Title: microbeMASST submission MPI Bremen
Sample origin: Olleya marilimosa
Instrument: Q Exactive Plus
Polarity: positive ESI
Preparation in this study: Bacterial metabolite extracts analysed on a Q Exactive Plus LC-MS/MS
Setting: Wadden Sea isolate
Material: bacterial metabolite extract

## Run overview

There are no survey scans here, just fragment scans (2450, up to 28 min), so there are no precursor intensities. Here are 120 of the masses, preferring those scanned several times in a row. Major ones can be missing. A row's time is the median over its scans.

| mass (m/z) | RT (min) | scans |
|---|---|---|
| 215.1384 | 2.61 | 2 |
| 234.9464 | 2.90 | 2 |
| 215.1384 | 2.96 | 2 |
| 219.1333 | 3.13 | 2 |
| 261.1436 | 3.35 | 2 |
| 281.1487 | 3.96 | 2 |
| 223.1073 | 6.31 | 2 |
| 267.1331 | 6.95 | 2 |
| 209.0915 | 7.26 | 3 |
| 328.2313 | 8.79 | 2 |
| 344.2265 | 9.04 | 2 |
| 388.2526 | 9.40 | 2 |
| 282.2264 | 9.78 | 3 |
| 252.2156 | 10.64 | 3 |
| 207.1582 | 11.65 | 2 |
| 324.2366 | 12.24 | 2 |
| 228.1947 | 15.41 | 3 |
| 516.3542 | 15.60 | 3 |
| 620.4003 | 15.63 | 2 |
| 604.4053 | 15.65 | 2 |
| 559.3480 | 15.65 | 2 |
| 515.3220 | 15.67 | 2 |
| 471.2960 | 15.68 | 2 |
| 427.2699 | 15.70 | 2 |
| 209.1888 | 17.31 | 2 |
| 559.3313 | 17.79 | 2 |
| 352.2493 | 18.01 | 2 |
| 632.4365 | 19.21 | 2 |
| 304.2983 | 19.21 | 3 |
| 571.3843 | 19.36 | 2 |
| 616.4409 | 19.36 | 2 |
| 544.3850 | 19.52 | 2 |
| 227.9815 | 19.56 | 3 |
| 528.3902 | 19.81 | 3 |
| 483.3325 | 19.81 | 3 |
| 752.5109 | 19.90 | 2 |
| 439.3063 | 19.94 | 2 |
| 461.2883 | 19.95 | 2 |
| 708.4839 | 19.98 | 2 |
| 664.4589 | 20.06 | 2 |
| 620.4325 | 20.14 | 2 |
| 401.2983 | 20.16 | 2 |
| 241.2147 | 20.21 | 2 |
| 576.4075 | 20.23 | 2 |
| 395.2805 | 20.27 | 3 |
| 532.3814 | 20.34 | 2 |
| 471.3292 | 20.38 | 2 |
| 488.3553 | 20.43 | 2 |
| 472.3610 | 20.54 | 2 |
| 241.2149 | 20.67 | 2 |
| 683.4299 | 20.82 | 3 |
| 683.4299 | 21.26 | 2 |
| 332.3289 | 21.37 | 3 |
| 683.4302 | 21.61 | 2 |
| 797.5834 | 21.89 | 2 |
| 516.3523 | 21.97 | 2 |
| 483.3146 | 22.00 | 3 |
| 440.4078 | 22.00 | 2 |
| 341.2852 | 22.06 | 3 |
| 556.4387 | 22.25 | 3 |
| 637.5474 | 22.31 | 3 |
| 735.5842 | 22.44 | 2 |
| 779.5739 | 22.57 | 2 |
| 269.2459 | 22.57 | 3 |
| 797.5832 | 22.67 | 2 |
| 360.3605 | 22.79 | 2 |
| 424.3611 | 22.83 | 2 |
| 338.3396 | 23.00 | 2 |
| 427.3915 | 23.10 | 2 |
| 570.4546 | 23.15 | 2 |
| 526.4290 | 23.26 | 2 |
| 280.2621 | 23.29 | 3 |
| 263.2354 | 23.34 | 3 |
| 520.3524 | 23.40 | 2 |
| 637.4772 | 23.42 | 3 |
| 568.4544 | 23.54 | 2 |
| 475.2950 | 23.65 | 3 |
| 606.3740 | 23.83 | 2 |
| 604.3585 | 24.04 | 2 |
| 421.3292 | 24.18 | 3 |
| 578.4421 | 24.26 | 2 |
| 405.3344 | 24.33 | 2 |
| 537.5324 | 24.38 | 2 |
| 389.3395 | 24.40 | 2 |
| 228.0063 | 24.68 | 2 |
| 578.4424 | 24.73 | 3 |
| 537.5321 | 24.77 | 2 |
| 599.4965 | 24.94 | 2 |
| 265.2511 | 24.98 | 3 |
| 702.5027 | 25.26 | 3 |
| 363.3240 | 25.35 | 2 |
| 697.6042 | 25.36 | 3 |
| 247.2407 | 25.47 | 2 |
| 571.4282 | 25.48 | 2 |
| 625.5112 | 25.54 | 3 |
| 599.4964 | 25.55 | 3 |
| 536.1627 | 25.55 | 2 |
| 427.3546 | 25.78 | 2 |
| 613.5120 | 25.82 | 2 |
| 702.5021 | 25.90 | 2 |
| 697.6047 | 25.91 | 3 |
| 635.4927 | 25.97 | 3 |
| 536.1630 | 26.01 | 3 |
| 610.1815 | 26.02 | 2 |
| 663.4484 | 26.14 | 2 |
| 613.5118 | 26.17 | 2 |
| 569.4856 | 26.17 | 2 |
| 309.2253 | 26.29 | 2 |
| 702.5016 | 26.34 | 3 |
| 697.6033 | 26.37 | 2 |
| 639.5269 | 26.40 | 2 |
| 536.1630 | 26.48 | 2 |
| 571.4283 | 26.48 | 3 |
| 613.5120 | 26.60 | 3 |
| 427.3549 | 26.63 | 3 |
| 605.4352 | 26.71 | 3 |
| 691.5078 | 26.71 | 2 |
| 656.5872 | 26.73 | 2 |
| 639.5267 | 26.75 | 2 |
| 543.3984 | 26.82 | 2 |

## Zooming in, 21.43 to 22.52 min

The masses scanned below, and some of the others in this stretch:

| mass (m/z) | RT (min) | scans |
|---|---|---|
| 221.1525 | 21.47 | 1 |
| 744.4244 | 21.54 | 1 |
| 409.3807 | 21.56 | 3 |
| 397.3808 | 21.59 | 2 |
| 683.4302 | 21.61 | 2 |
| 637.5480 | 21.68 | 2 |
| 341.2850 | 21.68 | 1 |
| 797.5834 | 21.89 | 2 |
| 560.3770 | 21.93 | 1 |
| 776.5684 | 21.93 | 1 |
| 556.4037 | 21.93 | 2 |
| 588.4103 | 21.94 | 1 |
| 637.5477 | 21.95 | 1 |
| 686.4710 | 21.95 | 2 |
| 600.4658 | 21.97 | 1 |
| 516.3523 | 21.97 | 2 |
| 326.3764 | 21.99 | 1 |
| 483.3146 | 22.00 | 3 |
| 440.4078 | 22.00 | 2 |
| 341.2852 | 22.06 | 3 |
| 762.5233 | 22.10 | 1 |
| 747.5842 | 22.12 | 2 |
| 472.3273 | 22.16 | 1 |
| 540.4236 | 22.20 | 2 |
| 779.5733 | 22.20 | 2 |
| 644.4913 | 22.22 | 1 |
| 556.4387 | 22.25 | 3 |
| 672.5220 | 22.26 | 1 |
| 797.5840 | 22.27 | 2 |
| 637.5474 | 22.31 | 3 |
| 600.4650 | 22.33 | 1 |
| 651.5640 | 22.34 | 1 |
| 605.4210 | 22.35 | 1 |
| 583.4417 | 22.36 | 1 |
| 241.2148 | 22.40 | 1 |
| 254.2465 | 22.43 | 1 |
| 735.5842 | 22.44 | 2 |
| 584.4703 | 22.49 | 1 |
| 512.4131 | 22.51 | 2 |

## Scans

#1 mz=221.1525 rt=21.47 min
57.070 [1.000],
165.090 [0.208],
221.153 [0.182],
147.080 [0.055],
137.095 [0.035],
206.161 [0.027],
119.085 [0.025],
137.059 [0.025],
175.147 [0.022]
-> Composition C14H21O2+; not identified further. Class: Prenol lipids.
Peak formulas, by exact mass: 221.153 C14H21O2+ (precursor); 165.090 C10H13O2+ (C4H8 lost); 147.080 C10H11O+ (C4H10O lost); 57.070 C4H9+ (C10H12O2 lost)

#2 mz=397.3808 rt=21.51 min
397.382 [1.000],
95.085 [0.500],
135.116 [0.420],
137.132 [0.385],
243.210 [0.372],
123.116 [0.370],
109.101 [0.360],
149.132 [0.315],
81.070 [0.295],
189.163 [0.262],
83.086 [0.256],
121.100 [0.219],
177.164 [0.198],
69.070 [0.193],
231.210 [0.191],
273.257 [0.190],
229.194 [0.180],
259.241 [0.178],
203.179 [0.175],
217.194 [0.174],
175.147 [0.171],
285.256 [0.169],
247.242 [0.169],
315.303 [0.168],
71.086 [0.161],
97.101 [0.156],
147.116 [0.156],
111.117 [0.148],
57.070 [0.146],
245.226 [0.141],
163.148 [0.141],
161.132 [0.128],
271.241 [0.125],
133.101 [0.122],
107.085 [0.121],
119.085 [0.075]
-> Composition C29H49+; not identified further. Class: Steroids and steroid derivatives.
Peak formulas, by exact mass: 397.382 C29H49+ (precursor); 315.303 C23H39+ (C6H10 lost); 285.256 C21H33+ (C8H16 lost); 273.257 C20H33+ (C9H16 lost); 271.241 C20H31+ (C9H18 lost); 259.241 C19H31+ (C10H18 lost); 247.242 C18H31+ (C11H18 lost); 245.226 C18H29+ (C11H20 lost); 243.210 C18H27+ (C11H22 lost); 231.210 C17H27+ (C12H22 lost); 229.194 C17H25+ (C12H24 lost); 217.194 C16H25+ (C13H24 lost); 203.179 C15H23+ (C14H26 lost); 189.163 C14H21+; 177.164 C13H21+; 175.147 C13H19+; 163.148 C12H19+; 161.132 C12H17+; 149.132 C11H17+; 147.116 C11H15+; 137.132 C10H17+; 135.116 C10H15+; 133.101 C10H13+; 123.116 C9H15+; 121.100 C9H13+; 119.085 C9H11+; 111.117 C8H15+; 109.101 C8H13+; 107.085 C8H11+; 97.101 C7H13+; 95.085 C7H11+; 83.086 C6H11+; 81.070 C6H9+; 71.086 C5H11+; 69.070 C5H9+; 57.070 C4H9+

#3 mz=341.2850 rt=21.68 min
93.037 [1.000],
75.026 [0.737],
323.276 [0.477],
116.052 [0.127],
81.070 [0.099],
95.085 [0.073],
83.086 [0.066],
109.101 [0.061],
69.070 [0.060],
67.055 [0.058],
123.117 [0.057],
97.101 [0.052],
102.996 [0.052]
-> Precursor ion composition C21H41OS+; no structure assigned.
Peak formulas, by exact mass: 323.276 C21H39S+ (H2O lost); 123.117 C9H15+; 109.101 C8H13+; 97.101 C7H13+; 95.085 C7H11+; 93.037 C3H9OS+; 83.086 C6H11+; 81.070 C6H9+; 75.026 C3H7S+; 69.070 C5H9+; 67.055 C5H7+

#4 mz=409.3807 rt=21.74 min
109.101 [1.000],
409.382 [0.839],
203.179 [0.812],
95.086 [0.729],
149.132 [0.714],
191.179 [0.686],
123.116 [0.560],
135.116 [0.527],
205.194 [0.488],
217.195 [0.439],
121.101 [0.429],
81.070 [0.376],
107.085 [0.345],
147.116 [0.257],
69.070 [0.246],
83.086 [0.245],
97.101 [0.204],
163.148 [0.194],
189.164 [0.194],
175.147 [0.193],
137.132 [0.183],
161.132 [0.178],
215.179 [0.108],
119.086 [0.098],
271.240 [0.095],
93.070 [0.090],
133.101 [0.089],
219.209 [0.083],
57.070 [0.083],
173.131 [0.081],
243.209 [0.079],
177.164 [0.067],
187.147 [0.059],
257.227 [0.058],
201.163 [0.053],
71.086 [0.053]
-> Composition C30H49+; not identified further.
Peak formulas, by exact mass: 409.382 C30H49+ (precursor); 271.240 C20H31+ (C10H18 lost); 243.209 C18H27+ (C12H22 lost); 219.209 C16H27+ (C14H22 lost); 217.195 C16H25+ (C14H24 lost); 215.179 C16H23+ (C14H26 lost); 205.194 C15H25+; 203.179 C15H23+; 201.163 C15H21+; 191.179 C14H23+; 189.164 C14H21+; 187.147 C14H19+; 177.164 C13H21+; 175.147 C13H19+; 173.131 C13H17+; 163.148 C12H19+; 161.132 C12H17+; 149.132 C11H17+; 147.116 C11H15+; 137.132 C10H17+; 135.116 C10H15+; 133.101 C10H13+; 123.116 C9H15+; 121.101 C9H13+; 119.086 C9H11+; 109.101 C8H13+; 107.085 C8H11+; 97.101 C7H13+; 95.086 C7H11+; 93.070 C7H9+; 83.086 C6H11+; 81.070 C6H9+; 71.086 C5H11+; 69.070 C5H9+; 57.070 C4H9+

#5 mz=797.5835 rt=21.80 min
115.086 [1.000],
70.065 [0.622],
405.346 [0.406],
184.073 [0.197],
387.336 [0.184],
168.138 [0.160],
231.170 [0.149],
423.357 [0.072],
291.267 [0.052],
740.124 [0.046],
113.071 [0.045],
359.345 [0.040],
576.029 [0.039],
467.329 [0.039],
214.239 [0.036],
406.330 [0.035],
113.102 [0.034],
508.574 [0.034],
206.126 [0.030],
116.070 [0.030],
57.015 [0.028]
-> Fragments with one fitting formula: 168.138 C10H18NO+, 115.086 C5H11N2O+, 70.065 C4H8N+.

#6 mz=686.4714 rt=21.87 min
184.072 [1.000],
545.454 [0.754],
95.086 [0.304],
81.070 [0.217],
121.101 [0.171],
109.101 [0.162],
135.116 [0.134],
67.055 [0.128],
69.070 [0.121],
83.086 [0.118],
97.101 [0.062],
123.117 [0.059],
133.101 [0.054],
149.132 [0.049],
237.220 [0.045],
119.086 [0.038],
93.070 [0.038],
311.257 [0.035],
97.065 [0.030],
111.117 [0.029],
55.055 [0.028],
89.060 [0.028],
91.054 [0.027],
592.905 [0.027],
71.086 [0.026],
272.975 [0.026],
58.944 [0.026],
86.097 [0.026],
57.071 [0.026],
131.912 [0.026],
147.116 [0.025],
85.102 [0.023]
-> Composition C37H69NO8P+; not identified further. Class: Glycerophospholipids.
Peak formulas, by exact mass: 545.454 C35H61O4+ (C2H8NO4P lost); 237.220 C16H29O+; 184.072 C5H15NO4P+; 149.132 C11H17+; 135.116 C10H15+; 133.101 C10H13+; 123.117 C9H15+; 121.101 C9H13+; 109.101 C8H13+; 97.101 C7H13+; 95.086 C7H11+; 83.086 C6H11+; 81.070 C6H9+; 69.070 C5H9+; 67.055 C5H7+

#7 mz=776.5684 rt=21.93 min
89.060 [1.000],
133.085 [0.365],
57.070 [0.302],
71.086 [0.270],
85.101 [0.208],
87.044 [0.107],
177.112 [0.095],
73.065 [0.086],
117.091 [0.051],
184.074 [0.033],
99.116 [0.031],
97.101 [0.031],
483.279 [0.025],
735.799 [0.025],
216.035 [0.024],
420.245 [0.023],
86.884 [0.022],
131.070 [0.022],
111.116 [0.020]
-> Ion C38H82NO14+, likely [M+NH4]+ of C38H78O14; structure open. Class: Organooxygen compounds.
Peak formulas, by exact mass: 177.112 C8H17O4+; 133.085 C6H13O3+; 117.091 C6H13O2+; 89.060 C4H9O2+; 87.044 C4H7O2+; 85.101 C6H13+; 73.065 C4H9O+; 71.086 C5H11+; 57.070 C4H9+
Structure candidates for C38H78O14 [M+NH4]+, most likely first: CCCCCCCCCCCCOCCOCCOCCOCCOCCOCCOCCOCCOCCOCCOCCOCCOCCO, p=47%; none of these, p=53%

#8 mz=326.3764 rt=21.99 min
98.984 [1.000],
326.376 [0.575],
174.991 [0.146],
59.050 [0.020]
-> Ion formula probably C22H48N+. Much of the strong signal is not assigned to this ion.

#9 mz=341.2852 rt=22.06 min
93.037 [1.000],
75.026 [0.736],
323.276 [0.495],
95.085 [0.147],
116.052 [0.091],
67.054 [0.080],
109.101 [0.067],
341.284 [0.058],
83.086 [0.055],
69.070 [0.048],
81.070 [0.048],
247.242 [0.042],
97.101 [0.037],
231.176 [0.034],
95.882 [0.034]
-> Level 4: C21H41OS+.
Peak formulas, by exact mass: 341.284 C21H41OS+ (precursor); 323.276 C21H39S+ (H2O lost); 247.242 C18H31+; 109.101 C8H13+; 95.085 C7H11+; 93.037 C3H9OS+; 83.086 C6H11+; 81.070 C6H9+; 75.026 C3H7S+; 69.070 C5H9+; 67.054 C5H7+

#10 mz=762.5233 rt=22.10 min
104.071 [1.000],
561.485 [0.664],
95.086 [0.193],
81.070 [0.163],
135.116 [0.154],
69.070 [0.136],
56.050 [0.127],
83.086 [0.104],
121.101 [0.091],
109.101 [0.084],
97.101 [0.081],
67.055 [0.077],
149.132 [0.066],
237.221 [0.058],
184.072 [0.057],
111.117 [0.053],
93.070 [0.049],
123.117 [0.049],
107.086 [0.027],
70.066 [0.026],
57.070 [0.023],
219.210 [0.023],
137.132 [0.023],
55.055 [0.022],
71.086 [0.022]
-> Fragments with one fitting formula: 149.132 C11H17+, 135.116 C10H15+, 121.101 C9H13+, 111.117 C8H15+, 109.101 C8H13+, 104.071 C4H10NO2+, 97.101 C7H13+, 95.086 C7H11+, 83.086 C6H11+, 81.070 C6H9+, 69.070 C5H9+, 67.055 C5H7+, 56.050 C3H6N+.

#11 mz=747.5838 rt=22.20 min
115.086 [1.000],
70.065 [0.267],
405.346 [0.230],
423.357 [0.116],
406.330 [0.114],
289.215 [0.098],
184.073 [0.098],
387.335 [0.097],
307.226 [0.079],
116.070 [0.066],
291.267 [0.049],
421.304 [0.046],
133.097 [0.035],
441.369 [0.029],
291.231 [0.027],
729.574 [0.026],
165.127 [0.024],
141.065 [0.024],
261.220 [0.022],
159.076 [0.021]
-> Ion formula probably C44H79N2O7+.
Peak formulas, by exact mass: 423.357 C25H47N2O3+; 421.304 C24H41N2O4+; 406.330 C25H44NO3+; 405.346 C25H45N2O2+; 387.335 C25H43N2O+; 307.226 C19H31O3+; 291.267 C20H35O+; 289.215 C19H29O2+; 116.070 C5H10NO2+; 115.086 C5H11N2O+; 70.065 C4H8N+

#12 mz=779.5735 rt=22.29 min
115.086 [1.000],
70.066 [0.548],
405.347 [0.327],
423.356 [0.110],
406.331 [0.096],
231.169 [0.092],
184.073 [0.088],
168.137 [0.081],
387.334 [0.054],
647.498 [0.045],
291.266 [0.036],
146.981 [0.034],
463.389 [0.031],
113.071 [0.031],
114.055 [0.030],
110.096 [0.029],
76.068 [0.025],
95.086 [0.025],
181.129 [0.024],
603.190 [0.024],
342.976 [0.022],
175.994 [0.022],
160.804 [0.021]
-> Fragments with one fitting formula: 115.086 C5H11N2O+, 70.066 C4H8N+.

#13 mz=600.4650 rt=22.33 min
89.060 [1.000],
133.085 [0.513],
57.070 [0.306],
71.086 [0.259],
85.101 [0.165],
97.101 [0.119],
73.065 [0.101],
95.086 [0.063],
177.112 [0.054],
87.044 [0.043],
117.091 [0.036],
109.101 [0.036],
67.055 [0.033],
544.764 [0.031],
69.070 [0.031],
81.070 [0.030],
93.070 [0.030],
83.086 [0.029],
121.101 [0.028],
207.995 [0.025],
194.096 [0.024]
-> Level 2: Polidocanol | C30H62O10 | [M+NH4]+ | CCCCCCCCCCCCOCCOCCOCCOCCOCCOCCOCCOCCOCCO Branching and double-bond position are not determined by this spectrum. Belongs to Organic oxygen compounds / Organooxygen compounds.
Peak formulas, by exact mass: 177.112 C8H17O4+; 133.085 C6H13O3+; 117.091 C6H13O2+; 97.101 C7H13+; 89.060 C4H9O2+; 87.044 C4H7O2+; 85.101 C6H13+; 83.086 C6H11+; 73.065 C4H9O+; 71.086 C5H11+; 69.070 C5H9+; 57.070 C4H9+

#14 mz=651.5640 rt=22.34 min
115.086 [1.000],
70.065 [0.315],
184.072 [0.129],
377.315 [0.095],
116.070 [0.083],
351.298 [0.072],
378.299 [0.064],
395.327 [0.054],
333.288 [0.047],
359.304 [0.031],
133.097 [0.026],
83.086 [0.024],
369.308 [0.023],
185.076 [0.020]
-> [M+H]+ of C39H74N2O5; a weak lead is CCCCCCCCC=CCCCCCCCCCCCC(=O)OC(CCCCC)CCCCCC(=O)NC(CCCN)C(=O)O or something close to it. Class: Carboxylic acids and derivatives.
Peak formulas, by exact mass: 395.327 C23H43N2O3+; 378.299 C23H40NO3+; 377.315 C23H41N2O2+; 333.288 C21H37N2O+; 116.070 C5H10NO2+; 115.086 C5H11N2O+; 70.065 C4H8N+

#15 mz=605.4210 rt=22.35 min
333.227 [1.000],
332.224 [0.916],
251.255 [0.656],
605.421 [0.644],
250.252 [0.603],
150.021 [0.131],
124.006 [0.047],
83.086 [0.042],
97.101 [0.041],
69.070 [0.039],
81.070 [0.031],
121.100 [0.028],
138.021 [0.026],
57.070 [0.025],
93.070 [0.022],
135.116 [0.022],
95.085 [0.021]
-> Comes out with scan 13, and together they fit one molecule, C30H62O10, as [M+NH4]+ there and [M+Na]+ here. So this ion is probably C30H62NaO10+.

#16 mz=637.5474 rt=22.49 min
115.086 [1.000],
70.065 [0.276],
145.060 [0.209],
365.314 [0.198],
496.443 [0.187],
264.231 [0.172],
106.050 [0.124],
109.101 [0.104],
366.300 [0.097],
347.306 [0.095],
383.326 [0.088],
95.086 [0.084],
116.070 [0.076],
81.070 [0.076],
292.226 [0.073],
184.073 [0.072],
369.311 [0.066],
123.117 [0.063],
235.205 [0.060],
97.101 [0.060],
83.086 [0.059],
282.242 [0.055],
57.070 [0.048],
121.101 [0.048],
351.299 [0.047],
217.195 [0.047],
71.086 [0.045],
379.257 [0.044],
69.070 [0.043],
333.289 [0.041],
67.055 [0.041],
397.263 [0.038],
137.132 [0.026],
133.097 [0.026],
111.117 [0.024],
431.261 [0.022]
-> [M+H]+ of C38H72N2O5; a weak lead is CCCCCCC=CCCCCCCCC(=O)OC(CCCCCCCC)CCCCCCCC(=O)NC(CCCN)C(=O)O or something close to it. Class: Carboxylic acids and derivatives.
Peak formulas, by exact mass: 383.326 C22H43N2O3+; 369.311 C21H41N2O3+; 366.300 C22H40NO3+; 365.314 C22H41N2O2+; 351.299 C21H39N2O2+; 347.306 C22H39N2O+; 333.289 C21H37N2O+; 292.226 C18H30NO2+; 282.242 C17H32NO2+; 264.231 C17H30NO+; 235.205 C16H27O+; 217.195 C16H25+; 145.060 C5H9N2O3+; 123.117 C9H15+; 121.101 C9H13+; 116.070 C5H10NO2+; 115.086 C5H11N2O+; 109.101 C8H13+; 106.050 C3H8NO3+; 97.101 C7H13+; 95.086 C7H11+; 83.086 C6H11+; 81.070 C6H9+; 71.086 C5H11+; 70.065 C4H8N+; 69.070 C5H9+; 67.055 C5H7+; 57.070 C4H9+
Structure candidates for C38H72N2O5 [M+H]+, most likely first: CCCCCCC=CCCCCCCCC(=O)OC(CCCCCCCC)CCCCCCCC(=O)NC(CCCN)C(=O)O, p=7%; CCCCCCCC=CCCCCCCCC(=O)OC(CCCCCCCC)CCCCCCC(=O)NC(CCCN)C(=O)O, p=4%; CCCCCC=CCCCCCCCC(=O)OC(CCCCCCCCC)CCCCCCCC(=O)NC(CCCN)C(=O)O, p=4%; none of these, p=85%

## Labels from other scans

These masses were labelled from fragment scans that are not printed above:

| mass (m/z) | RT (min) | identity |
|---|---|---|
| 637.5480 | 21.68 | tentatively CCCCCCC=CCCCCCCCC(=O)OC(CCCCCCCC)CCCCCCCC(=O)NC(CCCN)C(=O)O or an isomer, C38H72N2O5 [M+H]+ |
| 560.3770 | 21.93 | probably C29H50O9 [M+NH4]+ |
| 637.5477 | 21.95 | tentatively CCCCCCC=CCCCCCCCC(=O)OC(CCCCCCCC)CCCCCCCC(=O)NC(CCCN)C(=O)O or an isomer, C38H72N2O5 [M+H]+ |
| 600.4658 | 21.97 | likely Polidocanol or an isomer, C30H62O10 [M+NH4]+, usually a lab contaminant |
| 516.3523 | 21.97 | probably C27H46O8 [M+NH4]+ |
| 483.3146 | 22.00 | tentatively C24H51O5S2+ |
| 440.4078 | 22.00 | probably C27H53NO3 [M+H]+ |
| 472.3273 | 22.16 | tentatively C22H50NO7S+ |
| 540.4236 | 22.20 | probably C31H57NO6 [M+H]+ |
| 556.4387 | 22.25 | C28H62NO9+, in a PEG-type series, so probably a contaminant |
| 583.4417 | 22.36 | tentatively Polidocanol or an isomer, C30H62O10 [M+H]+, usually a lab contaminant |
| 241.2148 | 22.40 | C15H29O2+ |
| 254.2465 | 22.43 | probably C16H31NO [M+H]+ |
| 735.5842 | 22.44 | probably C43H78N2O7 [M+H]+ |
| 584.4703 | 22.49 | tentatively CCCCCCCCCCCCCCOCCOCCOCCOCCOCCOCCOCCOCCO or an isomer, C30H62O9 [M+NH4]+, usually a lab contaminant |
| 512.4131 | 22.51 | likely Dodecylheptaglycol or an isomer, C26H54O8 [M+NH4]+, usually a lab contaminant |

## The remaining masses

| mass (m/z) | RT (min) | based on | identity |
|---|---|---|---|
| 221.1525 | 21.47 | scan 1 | C14H21O2+ |
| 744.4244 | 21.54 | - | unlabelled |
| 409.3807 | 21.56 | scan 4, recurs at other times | C30H49+ (perhaps background, or a peak's tail) |
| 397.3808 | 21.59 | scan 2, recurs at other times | C29H49+ (perhaps background, or a peak's tail) |
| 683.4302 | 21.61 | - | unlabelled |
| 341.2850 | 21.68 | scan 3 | C21H41OS+ |
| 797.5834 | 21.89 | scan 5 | unlabelled |
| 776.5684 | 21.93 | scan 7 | probably C38H78O14 [M+NH4]+ |
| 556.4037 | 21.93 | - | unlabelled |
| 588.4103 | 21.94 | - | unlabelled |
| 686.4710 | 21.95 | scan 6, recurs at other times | C37H69NO8P+ (perhaps background, or a peak's tail) |
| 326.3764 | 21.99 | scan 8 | tentatively C22H48N+ (the spectrum may be mixed) |
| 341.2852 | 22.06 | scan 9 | C21H41OS+ |
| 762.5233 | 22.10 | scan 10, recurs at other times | unlabelled (perhaps background, or a peak's tail) |
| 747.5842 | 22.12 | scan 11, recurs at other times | tentatively C44H79N2O7+ (perhaps background, or a peak's tail) |
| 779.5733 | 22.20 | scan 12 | unlabelled |
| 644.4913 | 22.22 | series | likely a PEG-type polymer or detergent, one of a series 44.026 Da apart in neutral mass |
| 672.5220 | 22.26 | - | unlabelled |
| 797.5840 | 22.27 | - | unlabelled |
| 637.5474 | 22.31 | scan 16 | tentatively CCCCCCC=CCCCCCCCC(=O)OC(CCCCCCCC)CCCCCCCC(=O)NC(CCCN)C(=O)O or an isomer, C38H72N2O5 [M+H]+ |
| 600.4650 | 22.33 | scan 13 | putatively Polidocanol or an isomer, C30H62O10 [M+NH4]+, usually a lab contaminant |
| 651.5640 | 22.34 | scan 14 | tentatively CCCCCCCCC=CCCCCCCCCCCCC(=O)OC(CCCCC)CCCCCC(=O)NC(CCCN)C(=O)O or an isomer, C39H74N2O5 [M+H]+ |
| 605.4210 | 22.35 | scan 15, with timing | probably [M+Na]+ of the molecule that gives 600.4650 (putatively Polidocanol or an isomer), usually a lab contaminant |

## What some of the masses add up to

- At 22.33 min, 2 masses probably come from one molecule, putatively Polidocanol or an isomer (C30H62O10), usually a lab contaminant: 600.4650 [M+NH4]+ and 605.4210 [M+Na]+.